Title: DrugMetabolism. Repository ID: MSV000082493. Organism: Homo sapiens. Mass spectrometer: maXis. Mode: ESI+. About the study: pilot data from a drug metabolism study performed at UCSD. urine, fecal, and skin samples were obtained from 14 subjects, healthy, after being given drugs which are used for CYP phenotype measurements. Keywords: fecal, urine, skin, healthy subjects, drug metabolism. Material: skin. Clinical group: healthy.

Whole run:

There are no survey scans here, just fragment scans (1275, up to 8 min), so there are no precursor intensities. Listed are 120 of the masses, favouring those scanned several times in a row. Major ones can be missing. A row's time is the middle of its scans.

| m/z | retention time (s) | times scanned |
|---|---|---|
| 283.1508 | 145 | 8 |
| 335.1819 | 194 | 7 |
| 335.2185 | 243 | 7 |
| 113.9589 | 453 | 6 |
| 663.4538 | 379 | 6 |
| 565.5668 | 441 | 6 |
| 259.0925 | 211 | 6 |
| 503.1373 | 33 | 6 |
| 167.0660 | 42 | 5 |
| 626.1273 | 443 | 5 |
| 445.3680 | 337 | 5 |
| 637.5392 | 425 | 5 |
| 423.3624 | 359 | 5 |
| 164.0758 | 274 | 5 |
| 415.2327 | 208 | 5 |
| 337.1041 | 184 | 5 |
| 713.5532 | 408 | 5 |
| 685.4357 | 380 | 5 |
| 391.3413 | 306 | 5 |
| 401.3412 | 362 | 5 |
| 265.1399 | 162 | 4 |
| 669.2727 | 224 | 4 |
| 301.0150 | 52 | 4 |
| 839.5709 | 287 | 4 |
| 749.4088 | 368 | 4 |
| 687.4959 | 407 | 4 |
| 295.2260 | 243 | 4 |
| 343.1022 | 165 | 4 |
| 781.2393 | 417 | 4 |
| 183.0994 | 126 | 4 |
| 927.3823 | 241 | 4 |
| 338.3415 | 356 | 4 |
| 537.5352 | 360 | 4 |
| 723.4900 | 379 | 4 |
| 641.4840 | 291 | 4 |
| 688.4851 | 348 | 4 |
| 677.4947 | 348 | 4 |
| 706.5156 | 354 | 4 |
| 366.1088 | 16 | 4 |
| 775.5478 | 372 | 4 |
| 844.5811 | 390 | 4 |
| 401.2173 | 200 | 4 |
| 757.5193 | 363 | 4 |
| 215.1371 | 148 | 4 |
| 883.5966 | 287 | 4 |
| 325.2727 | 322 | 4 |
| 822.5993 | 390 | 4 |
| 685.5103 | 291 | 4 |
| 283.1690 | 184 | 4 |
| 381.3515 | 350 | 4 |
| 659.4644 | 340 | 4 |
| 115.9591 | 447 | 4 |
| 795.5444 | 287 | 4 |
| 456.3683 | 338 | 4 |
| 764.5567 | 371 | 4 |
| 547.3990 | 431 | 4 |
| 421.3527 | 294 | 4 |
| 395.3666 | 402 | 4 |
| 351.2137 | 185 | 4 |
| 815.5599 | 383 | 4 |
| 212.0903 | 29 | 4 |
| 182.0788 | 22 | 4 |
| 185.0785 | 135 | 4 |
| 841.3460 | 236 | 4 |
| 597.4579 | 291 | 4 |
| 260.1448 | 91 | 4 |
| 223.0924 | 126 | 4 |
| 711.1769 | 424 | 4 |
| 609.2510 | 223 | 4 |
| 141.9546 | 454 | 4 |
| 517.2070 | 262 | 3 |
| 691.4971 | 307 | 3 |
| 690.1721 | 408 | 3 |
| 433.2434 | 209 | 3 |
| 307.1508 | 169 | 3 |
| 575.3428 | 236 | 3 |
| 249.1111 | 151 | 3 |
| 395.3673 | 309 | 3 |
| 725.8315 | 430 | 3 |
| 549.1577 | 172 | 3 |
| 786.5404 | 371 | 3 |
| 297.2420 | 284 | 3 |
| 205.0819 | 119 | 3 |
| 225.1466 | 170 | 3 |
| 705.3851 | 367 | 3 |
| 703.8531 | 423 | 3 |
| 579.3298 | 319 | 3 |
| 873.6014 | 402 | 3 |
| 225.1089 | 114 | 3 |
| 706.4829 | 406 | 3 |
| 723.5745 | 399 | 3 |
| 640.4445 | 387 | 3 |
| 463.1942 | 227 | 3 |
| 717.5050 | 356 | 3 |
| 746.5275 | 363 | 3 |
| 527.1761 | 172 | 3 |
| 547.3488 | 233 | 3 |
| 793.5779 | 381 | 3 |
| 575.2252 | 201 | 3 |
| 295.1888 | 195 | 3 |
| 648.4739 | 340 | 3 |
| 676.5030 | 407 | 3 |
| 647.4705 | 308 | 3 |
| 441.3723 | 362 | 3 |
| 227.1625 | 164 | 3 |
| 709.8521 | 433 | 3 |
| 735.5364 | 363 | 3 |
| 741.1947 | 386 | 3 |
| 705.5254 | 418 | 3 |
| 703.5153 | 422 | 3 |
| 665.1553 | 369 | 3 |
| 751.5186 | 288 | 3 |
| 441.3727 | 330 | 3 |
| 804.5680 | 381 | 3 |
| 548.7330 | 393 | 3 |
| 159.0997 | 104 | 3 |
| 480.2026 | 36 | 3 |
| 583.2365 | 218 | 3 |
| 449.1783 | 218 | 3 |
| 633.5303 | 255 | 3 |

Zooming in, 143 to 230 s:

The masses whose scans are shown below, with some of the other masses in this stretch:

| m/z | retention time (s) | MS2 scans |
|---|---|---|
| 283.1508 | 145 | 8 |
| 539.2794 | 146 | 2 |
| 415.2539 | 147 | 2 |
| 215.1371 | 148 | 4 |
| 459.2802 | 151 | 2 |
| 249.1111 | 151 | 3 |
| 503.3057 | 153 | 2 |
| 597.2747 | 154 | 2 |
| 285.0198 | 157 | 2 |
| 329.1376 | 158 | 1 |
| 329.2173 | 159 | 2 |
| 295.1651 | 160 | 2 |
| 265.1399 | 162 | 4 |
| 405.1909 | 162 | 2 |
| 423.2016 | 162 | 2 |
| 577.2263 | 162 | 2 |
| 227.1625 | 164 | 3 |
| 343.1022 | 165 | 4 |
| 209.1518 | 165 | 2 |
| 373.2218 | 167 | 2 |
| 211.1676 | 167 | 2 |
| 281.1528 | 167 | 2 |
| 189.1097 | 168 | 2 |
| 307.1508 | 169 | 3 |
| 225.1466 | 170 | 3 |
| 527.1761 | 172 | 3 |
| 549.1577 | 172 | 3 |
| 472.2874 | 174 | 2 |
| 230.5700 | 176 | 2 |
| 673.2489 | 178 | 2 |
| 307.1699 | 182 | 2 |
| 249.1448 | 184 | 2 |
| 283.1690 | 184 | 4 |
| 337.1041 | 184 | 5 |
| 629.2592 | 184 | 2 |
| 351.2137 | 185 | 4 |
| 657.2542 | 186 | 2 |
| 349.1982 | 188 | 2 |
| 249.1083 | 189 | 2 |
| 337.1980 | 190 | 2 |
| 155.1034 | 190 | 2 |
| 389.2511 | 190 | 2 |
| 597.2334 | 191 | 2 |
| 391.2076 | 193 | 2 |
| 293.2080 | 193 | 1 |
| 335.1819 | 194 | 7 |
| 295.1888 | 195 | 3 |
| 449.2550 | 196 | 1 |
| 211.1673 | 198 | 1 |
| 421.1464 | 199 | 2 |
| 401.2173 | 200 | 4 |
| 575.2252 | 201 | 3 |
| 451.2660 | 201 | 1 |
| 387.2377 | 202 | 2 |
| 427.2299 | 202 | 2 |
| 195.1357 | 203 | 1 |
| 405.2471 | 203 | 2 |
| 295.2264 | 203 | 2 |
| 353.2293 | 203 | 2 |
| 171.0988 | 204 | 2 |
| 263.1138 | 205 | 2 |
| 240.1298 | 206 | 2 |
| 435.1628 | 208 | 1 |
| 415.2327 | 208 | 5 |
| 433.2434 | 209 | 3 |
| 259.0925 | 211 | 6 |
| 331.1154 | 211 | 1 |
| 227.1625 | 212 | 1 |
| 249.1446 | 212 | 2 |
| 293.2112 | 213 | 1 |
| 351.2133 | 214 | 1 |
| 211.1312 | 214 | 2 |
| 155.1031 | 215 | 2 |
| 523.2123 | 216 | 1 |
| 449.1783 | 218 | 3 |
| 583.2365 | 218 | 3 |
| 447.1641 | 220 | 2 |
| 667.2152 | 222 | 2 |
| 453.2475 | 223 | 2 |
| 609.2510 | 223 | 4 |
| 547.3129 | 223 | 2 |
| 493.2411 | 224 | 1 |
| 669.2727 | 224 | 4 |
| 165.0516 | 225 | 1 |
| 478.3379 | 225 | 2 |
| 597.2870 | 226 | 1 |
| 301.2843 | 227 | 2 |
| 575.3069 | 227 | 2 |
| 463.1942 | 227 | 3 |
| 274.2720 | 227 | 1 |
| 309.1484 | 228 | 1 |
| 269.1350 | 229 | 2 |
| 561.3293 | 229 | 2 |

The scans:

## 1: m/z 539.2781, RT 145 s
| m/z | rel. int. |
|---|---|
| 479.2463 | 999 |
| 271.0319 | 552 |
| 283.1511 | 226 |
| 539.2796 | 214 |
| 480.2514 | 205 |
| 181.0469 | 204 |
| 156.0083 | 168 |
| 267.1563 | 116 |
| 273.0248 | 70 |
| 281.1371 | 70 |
Formula candidates: C27H43N2O7S+ 0.10.

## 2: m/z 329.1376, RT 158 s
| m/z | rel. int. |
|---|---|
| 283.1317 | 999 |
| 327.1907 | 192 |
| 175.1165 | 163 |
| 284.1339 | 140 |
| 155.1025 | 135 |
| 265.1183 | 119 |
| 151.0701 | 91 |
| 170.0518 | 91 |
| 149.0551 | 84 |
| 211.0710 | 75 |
Likely formula C19H20O5 ([M+H]+, ion C19H21O5+). Confidence 0.79.
Ranked candidates for C19H20O5 [M+H]+:
- Teucvin, CC1CC2OC(=O)C3=C2C(CCC3)C12CC(c1ccoc1)OC2=O: 22%
- none of these: 78%
Fragment ions:
- 265.1183: C18H17O2+ (loss of CH2O2 + H2O)
- 283.1317: C18H19O3+ (loss of CH2O2)

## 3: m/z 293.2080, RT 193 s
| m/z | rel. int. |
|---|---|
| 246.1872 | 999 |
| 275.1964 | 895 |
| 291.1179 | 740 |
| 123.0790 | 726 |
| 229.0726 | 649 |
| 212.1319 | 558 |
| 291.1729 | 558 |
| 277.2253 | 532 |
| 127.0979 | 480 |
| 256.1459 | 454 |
Tentative composition C18H29O3+. A better scan would help confirm this.

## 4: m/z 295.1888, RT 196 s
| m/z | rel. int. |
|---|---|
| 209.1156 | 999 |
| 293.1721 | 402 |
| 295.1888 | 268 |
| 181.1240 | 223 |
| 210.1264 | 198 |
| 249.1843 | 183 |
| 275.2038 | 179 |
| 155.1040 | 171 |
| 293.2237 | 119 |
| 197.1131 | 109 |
Composition C17H27O4+; not identified further. A better scan would help confirm this.

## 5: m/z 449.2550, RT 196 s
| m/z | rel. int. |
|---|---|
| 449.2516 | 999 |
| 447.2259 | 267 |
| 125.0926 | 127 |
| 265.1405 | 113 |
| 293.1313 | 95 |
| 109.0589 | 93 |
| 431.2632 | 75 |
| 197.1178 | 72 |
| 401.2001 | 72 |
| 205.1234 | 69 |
Tentative composition C25H37O7+. A better scan would help confirm this.

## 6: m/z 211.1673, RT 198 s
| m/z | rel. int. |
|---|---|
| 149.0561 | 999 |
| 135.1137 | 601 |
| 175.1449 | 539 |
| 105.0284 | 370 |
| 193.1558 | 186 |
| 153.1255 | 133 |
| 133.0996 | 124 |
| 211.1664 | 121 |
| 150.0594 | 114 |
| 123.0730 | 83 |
Composition C13H23O2+; not identified further. A better scan would help confirm this. Much of the strong signal is not assigned to this ion.

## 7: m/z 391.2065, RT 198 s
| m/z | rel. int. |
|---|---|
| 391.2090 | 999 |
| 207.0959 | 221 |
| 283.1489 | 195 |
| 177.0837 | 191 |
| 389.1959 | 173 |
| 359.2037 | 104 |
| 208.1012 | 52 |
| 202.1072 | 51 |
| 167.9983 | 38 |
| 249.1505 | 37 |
Tentative composition C20H32NaO6+. A better scan would help confirm this.

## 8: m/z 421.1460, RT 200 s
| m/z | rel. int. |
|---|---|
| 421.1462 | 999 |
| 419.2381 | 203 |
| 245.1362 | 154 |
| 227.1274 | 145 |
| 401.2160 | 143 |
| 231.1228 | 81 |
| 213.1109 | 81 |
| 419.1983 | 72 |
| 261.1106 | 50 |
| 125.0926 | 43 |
Likely formula C19H26O9 ([M+Na]+, ion C19H26NaO9+). Confidence 0.88. Likely class: Benzene and substituted derivatives. Another ion of the same compound would help confirm this.
Fragment ions:
- 125.0926: C6H14NaO+
- 227.1274: C12H19O4+ (loss of C7H7NaO5)
- 231.1228: C11H19O5+ (loss of C8H7NaO4)
- 421.1462: C19H26NaO9+ precursor

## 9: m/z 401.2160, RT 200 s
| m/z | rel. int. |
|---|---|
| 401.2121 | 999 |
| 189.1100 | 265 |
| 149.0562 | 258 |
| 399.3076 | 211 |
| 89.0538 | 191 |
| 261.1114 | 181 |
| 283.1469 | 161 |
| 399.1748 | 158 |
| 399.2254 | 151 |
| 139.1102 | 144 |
Tentative composition C20H33O8+. Another ion of the same compound would help confirm this. Much of the strong signal is not assigned to this ion.

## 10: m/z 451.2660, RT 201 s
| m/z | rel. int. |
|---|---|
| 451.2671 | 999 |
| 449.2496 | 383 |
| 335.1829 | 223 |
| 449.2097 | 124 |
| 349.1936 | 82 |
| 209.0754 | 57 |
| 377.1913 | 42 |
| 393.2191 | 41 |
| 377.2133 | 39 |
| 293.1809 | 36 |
Tentative composition C23H40NaO7+. This spectrum alone may not be enough to confirm it.

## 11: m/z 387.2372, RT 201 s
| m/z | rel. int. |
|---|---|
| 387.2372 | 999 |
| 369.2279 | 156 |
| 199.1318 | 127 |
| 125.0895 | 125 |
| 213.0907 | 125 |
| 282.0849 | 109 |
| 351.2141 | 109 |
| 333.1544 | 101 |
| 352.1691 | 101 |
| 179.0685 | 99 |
Composition C20H35O7+; not identified further. Another ion of the same compound would help confirm this.

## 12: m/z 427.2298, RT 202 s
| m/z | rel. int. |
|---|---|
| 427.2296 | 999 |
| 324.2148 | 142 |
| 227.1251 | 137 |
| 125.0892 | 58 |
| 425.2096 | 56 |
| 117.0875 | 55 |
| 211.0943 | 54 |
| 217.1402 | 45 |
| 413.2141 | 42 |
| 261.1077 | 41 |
Composition C20H36NaO8+; not identified further. Another ion of the same compound would help confirm this.

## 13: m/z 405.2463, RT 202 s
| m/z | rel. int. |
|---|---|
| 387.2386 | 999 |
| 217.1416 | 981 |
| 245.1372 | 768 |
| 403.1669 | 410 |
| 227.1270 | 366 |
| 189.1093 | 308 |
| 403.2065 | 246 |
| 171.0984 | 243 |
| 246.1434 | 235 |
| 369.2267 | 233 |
Tentative composition C20H37O8+.
Fragment ions:
- 189.1093: C9H17O4+
- 217.1416: C11H21O4+ (loss of C9H16O4)
- 227.1270: C12H19O4+ (loss of C8H18O4)
- 245.1372: C12H21O5+ (loss of C8H16O3)
- 369.2267: C20H33O6+ (loss of 2 H2O)
- 387.2386: C20H35O7+ (loss of H2O)

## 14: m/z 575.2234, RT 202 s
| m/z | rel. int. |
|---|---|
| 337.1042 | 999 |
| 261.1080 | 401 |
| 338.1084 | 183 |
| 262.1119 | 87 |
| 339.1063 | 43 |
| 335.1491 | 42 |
Tentative composition C31H36NaO9+. Confidence 0.60.
Fragment ions:
- 261.1080: C13H18NaO4+
- 335.1491: C18H23O6+

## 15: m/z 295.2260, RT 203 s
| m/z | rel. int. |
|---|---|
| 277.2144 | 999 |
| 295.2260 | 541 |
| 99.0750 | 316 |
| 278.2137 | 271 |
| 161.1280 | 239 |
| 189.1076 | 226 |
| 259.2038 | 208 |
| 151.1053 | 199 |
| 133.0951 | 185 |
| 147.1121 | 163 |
Composition C18H31O3+; not identified further.

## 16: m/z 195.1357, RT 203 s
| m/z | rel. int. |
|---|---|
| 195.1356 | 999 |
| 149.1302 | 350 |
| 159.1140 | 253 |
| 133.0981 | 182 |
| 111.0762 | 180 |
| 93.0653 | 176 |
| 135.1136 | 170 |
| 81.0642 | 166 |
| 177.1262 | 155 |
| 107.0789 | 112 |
Composition C12H19O2+; not identified further.

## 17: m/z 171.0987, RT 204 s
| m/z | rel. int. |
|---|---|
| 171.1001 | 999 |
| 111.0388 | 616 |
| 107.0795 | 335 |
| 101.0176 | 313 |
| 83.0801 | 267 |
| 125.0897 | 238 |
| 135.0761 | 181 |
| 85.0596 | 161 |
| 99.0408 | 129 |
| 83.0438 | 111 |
Precursor loses 2 H2O to 135.0761.

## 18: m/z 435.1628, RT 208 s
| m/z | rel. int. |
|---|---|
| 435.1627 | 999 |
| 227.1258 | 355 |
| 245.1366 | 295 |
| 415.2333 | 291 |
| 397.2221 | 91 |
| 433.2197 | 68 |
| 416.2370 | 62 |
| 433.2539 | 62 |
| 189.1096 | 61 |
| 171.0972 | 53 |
Tentative composition C20H28NaO9+. A better scan would help confirm this. Confidence 0.76.
Fragment ions:
- 171.0972: C7H16NaO3+
- 189.1096: C9H17O4+
- 435.1627: C20H28NaO9+ precursor

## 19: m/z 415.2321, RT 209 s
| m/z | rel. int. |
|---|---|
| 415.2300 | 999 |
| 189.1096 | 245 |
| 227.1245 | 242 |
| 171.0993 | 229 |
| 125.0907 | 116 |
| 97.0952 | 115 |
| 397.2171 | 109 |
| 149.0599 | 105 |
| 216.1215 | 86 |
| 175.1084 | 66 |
Composition C21H35O8+; not identified further. Another ion of the same compound would help confirm this.

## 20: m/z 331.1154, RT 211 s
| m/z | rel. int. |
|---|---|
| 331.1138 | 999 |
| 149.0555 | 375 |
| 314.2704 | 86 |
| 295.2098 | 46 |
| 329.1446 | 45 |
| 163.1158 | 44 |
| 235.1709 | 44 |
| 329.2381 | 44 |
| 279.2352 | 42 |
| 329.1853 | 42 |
Tentative composition C16H20NaO6+.

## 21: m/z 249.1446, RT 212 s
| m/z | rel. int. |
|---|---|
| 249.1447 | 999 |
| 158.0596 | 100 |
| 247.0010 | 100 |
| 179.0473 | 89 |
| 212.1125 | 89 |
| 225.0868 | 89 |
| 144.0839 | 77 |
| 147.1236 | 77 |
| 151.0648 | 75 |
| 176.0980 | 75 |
Tentative composition C13H22NaO3+. Another ion of the same compound would help confirm this.

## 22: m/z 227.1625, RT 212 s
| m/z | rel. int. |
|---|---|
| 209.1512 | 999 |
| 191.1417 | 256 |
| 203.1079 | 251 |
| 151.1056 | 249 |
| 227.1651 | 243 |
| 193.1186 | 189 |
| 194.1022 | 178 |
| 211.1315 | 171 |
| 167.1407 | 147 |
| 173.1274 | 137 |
Tentative composition C13H23O3+. Confidence 0.54.
Fragment ions:
- 167.1407: C11H19O+ (loss of C2H4O2)
- 191.1417: C13H19O+ (loss of 2 H2O)
- 209.1512: C13H21O2+ (loss of H2O)
- 211.1315: C12H19O3+ (loss of CH4)
- 227.1651: C13H23O3+ precursor

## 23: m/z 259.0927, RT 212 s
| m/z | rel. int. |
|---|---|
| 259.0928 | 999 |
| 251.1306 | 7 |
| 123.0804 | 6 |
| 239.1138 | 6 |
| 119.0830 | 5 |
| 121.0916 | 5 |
Tentative composition C13H16NaO4+. A better scan would help confirm this.

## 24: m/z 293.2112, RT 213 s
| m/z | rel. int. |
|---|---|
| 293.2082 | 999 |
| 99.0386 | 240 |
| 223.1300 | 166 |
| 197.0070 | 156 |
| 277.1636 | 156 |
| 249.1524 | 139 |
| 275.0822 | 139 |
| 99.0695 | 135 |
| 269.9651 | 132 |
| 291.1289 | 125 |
Tentative composition C18H29O3+. A better scan would help confirm this. Much of the strong signal is not assigned to this ion.

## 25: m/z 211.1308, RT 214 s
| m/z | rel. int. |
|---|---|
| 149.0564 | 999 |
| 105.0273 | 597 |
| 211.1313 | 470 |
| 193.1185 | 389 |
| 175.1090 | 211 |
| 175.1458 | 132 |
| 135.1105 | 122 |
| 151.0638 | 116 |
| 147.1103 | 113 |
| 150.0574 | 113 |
Composition C12H19O3+; not identified further. A better scan would help confirm this. Much of the strong signal is not assigned to this ion.

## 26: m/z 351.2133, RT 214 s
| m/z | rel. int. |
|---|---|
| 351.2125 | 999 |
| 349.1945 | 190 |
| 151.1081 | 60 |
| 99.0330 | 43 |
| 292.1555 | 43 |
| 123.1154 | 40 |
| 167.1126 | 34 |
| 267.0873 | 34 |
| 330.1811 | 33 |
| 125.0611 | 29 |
Tentative composition C20H31O5+. A better scan would help confirm this.

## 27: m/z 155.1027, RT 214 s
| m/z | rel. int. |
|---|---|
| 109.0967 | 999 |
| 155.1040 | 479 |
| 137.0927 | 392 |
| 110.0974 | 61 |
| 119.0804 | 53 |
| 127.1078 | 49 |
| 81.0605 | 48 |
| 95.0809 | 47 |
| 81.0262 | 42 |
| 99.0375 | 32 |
Precursor loses H2O to 137.0927, CH2O2 to 109.0967.

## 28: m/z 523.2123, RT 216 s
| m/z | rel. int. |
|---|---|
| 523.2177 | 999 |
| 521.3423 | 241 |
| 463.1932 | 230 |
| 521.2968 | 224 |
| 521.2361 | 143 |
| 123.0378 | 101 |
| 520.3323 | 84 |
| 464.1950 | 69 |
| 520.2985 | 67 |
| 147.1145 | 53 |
Tentative composition C24H36NaO11+. A better scan would help confirm this.

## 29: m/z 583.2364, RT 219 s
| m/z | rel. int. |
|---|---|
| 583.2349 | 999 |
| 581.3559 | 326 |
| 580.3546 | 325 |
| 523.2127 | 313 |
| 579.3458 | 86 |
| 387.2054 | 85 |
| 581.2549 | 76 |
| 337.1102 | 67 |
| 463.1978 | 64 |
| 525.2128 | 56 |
Tentative composition C26H40NaO13+. A better scan would help confirm this.

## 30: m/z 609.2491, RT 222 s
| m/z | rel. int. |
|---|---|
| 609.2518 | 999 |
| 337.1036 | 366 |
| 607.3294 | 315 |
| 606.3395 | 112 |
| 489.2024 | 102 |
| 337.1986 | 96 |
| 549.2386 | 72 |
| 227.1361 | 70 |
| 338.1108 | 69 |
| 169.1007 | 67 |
Tentative composition C28H42NaO13+. A better scan would help confirm this.

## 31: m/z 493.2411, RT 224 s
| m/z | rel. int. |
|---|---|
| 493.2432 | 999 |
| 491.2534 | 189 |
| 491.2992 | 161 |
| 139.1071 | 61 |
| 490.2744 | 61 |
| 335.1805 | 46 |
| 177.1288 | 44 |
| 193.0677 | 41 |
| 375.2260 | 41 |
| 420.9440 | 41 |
Not annotated.

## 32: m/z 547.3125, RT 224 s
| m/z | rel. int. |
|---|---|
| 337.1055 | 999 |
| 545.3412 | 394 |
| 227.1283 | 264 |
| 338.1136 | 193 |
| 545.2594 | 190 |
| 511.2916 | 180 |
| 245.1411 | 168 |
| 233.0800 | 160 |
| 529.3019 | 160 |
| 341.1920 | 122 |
Precursor loses H2O to 529.3019, 2 H2O to 511.2916.

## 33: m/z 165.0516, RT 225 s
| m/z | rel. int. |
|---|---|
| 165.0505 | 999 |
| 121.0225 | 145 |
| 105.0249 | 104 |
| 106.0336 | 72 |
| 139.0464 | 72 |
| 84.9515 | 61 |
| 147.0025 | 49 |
Tentative composition C7H10NaO3+. A better scan would help confirm this.

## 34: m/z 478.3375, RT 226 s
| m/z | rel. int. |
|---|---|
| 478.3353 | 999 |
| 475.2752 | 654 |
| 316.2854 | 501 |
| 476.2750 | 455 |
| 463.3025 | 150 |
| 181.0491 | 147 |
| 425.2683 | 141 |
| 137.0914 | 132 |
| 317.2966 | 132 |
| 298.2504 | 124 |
Tentative composition C24H48NO8+. A better scan would help confirm this.

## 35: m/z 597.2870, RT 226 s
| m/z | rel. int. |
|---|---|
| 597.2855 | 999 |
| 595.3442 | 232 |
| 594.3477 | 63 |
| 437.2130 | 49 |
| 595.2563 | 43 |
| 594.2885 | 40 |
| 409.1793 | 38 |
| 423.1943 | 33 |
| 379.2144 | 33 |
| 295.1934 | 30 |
Composition C28H46NaO12+; not identified further. Another ion of the same compound would help confirm this.

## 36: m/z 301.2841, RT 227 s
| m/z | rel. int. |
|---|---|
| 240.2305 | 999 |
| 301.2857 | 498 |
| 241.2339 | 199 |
[M+H]+ of C17H36N2O2; probably lauramidopropyl dimethylamine oxide, CCCCCCCCCCCC(=O)NCCC[N+](C)(C)[O-] or a near isomer. Confidence 0.76. Likely class: Fatty Acyls.
Fragment ions:
- 240.2305: C15H30NO+ (loss of C2H7NO)
- 301.2857: C17H37N2O2+ precursor

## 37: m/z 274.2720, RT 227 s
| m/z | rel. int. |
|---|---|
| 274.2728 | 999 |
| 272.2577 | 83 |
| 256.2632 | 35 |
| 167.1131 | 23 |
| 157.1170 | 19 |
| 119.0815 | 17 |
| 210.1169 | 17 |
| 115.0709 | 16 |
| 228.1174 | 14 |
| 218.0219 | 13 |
Tentative composition C16H36NO2+. A better scan would help confirm this.

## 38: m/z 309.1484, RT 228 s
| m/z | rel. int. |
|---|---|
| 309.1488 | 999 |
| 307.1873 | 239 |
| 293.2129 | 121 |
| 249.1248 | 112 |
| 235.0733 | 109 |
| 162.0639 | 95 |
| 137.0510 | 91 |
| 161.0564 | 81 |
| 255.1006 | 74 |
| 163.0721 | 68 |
Composition C20H21O3+; not identified further. A better scan would help confirm this.

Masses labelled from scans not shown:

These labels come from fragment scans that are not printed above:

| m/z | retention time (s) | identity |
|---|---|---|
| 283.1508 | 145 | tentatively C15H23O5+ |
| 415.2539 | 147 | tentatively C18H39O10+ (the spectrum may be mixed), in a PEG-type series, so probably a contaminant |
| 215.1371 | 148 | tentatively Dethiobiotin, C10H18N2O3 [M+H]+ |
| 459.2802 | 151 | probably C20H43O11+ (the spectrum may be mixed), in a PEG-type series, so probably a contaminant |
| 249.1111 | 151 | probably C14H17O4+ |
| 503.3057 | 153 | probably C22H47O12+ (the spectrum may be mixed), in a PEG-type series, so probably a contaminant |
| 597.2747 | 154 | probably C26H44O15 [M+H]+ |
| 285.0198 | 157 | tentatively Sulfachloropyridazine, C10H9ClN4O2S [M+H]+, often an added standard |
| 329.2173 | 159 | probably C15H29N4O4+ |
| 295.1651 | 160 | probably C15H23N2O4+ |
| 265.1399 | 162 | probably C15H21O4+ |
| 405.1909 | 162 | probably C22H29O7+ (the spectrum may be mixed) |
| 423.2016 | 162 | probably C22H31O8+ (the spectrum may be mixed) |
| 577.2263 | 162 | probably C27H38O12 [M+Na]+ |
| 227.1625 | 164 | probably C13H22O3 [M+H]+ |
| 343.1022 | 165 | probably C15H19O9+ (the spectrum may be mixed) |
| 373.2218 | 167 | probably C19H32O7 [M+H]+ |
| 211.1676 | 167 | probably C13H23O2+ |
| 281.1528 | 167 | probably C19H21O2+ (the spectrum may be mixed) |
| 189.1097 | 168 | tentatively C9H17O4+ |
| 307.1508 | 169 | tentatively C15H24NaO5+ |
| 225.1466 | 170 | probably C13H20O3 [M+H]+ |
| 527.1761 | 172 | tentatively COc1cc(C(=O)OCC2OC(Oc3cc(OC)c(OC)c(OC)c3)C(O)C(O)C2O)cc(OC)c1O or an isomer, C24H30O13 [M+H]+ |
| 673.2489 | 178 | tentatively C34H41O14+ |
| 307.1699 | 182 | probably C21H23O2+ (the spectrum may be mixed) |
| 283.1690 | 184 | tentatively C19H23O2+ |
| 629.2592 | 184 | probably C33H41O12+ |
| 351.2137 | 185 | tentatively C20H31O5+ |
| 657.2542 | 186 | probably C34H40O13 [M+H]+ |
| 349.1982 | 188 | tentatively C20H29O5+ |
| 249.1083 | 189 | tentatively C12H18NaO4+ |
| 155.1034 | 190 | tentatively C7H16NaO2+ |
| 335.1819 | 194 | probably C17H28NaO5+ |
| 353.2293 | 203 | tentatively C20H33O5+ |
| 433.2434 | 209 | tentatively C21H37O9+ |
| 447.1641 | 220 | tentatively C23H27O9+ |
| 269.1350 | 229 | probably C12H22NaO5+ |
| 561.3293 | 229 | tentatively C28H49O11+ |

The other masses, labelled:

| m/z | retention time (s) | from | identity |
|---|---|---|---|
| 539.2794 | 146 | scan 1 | unlabelled |
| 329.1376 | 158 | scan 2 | probably C19H20O5 [M+H]+ |
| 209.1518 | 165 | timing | probably [M+H-H2O]+ of the molecule that gives 227.1625 (C13H22O3) |
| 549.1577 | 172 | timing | probably [M+Na]+ of the molecule that gives 527.1761 (C24H30O13) |
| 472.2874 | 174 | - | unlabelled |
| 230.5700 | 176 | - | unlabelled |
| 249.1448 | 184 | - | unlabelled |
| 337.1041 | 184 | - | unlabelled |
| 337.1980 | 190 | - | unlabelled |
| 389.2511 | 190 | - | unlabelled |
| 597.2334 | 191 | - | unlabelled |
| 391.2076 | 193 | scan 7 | tentatively C20H32NaO6+ |
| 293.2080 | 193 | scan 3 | tentatively C18H29O3+ |
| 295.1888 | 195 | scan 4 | probably C17H27O4+ |
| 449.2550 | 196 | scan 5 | tentatively C25H37O7+ |
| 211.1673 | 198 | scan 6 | probably C13H23O2+ (the spectrum may be mixed) |
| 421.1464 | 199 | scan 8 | probably C19H26O9 [M+Na]+ |
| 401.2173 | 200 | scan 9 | tentatively C20H33O8+ (the spectrum may be mixed) |
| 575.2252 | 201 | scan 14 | tentatively C31H36NaO9+ |
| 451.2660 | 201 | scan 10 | tentatively C23H40NaO7+ |
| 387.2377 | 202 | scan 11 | probably C20H35O7+ |
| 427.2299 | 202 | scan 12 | probably C20H36NaO8+ |
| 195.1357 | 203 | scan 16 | probably C12H19O2+ |
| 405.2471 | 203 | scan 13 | tentatively C20H37O8+ |
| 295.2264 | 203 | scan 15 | probably C18H31O3+ |
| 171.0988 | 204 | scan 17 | unlabelled |
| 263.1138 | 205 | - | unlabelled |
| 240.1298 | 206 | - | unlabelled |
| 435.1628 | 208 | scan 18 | tentatively C20H28NaO9+ |
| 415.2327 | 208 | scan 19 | probably C21H35O8+ |
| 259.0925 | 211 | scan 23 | tentatively C13H16NaO4+ |
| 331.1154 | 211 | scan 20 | tentatively C16H20NaO6+ |
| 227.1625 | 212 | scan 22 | tentatively C13H23O3+ |
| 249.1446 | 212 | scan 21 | tentatively C13H22NaO3+ |
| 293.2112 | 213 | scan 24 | tentatively C18H29O3+ (the spectrum may be mixed) |
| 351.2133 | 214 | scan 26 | tentatively C20H31O5+ |
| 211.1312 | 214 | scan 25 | probably C12H19O3+ (the spectrum may be mixed) |
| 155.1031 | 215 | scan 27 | unlabelled |
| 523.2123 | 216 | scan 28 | tentatively C24H36NaO11+ |
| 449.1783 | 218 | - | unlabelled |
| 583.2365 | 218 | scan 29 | tentatively C26H40NaO13+ |
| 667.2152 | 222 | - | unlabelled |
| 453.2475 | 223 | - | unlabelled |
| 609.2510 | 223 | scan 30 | tentatively C28H42NaO13+ |
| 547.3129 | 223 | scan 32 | unlabelled |
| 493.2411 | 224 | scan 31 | unlabelled |
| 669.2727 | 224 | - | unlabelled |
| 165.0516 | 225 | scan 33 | tentatively C7H10NaO3+ |
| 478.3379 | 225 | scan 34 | tentatively C24H48NO8+ |
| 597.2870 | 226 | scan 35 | probably C28H46NaO12+ |
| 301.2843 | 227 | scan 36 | likely lauramidopropyl dimethylamine oxide or an isomer, C17H36N2O2 [M+H]+, usually a lab contaminant |
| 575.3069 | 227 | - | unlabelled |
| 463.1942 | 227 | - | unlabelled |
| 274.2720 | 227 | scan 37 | tentatively C16H36NO2+ |
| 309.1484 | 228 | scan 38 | probably C20H21O3+ |

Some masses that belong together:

- At 164 s, 2 masses probably come from one molecule, C13H22O3: 227.1625 [M+H]+ and 209.1518 [M+H-H2O]+.
- At 172 s, 2 masses probably come from one molecule, tentatively COc1cc(C(=O)OCC2OC(Oc3cc(OC)c(OC)c(OC)c3)C(O)C(O)C2O)cc(OC)c1O or an isomer (C24H30O13): 527.1761 [M+H]+ and 549.1577 [M+Na]+.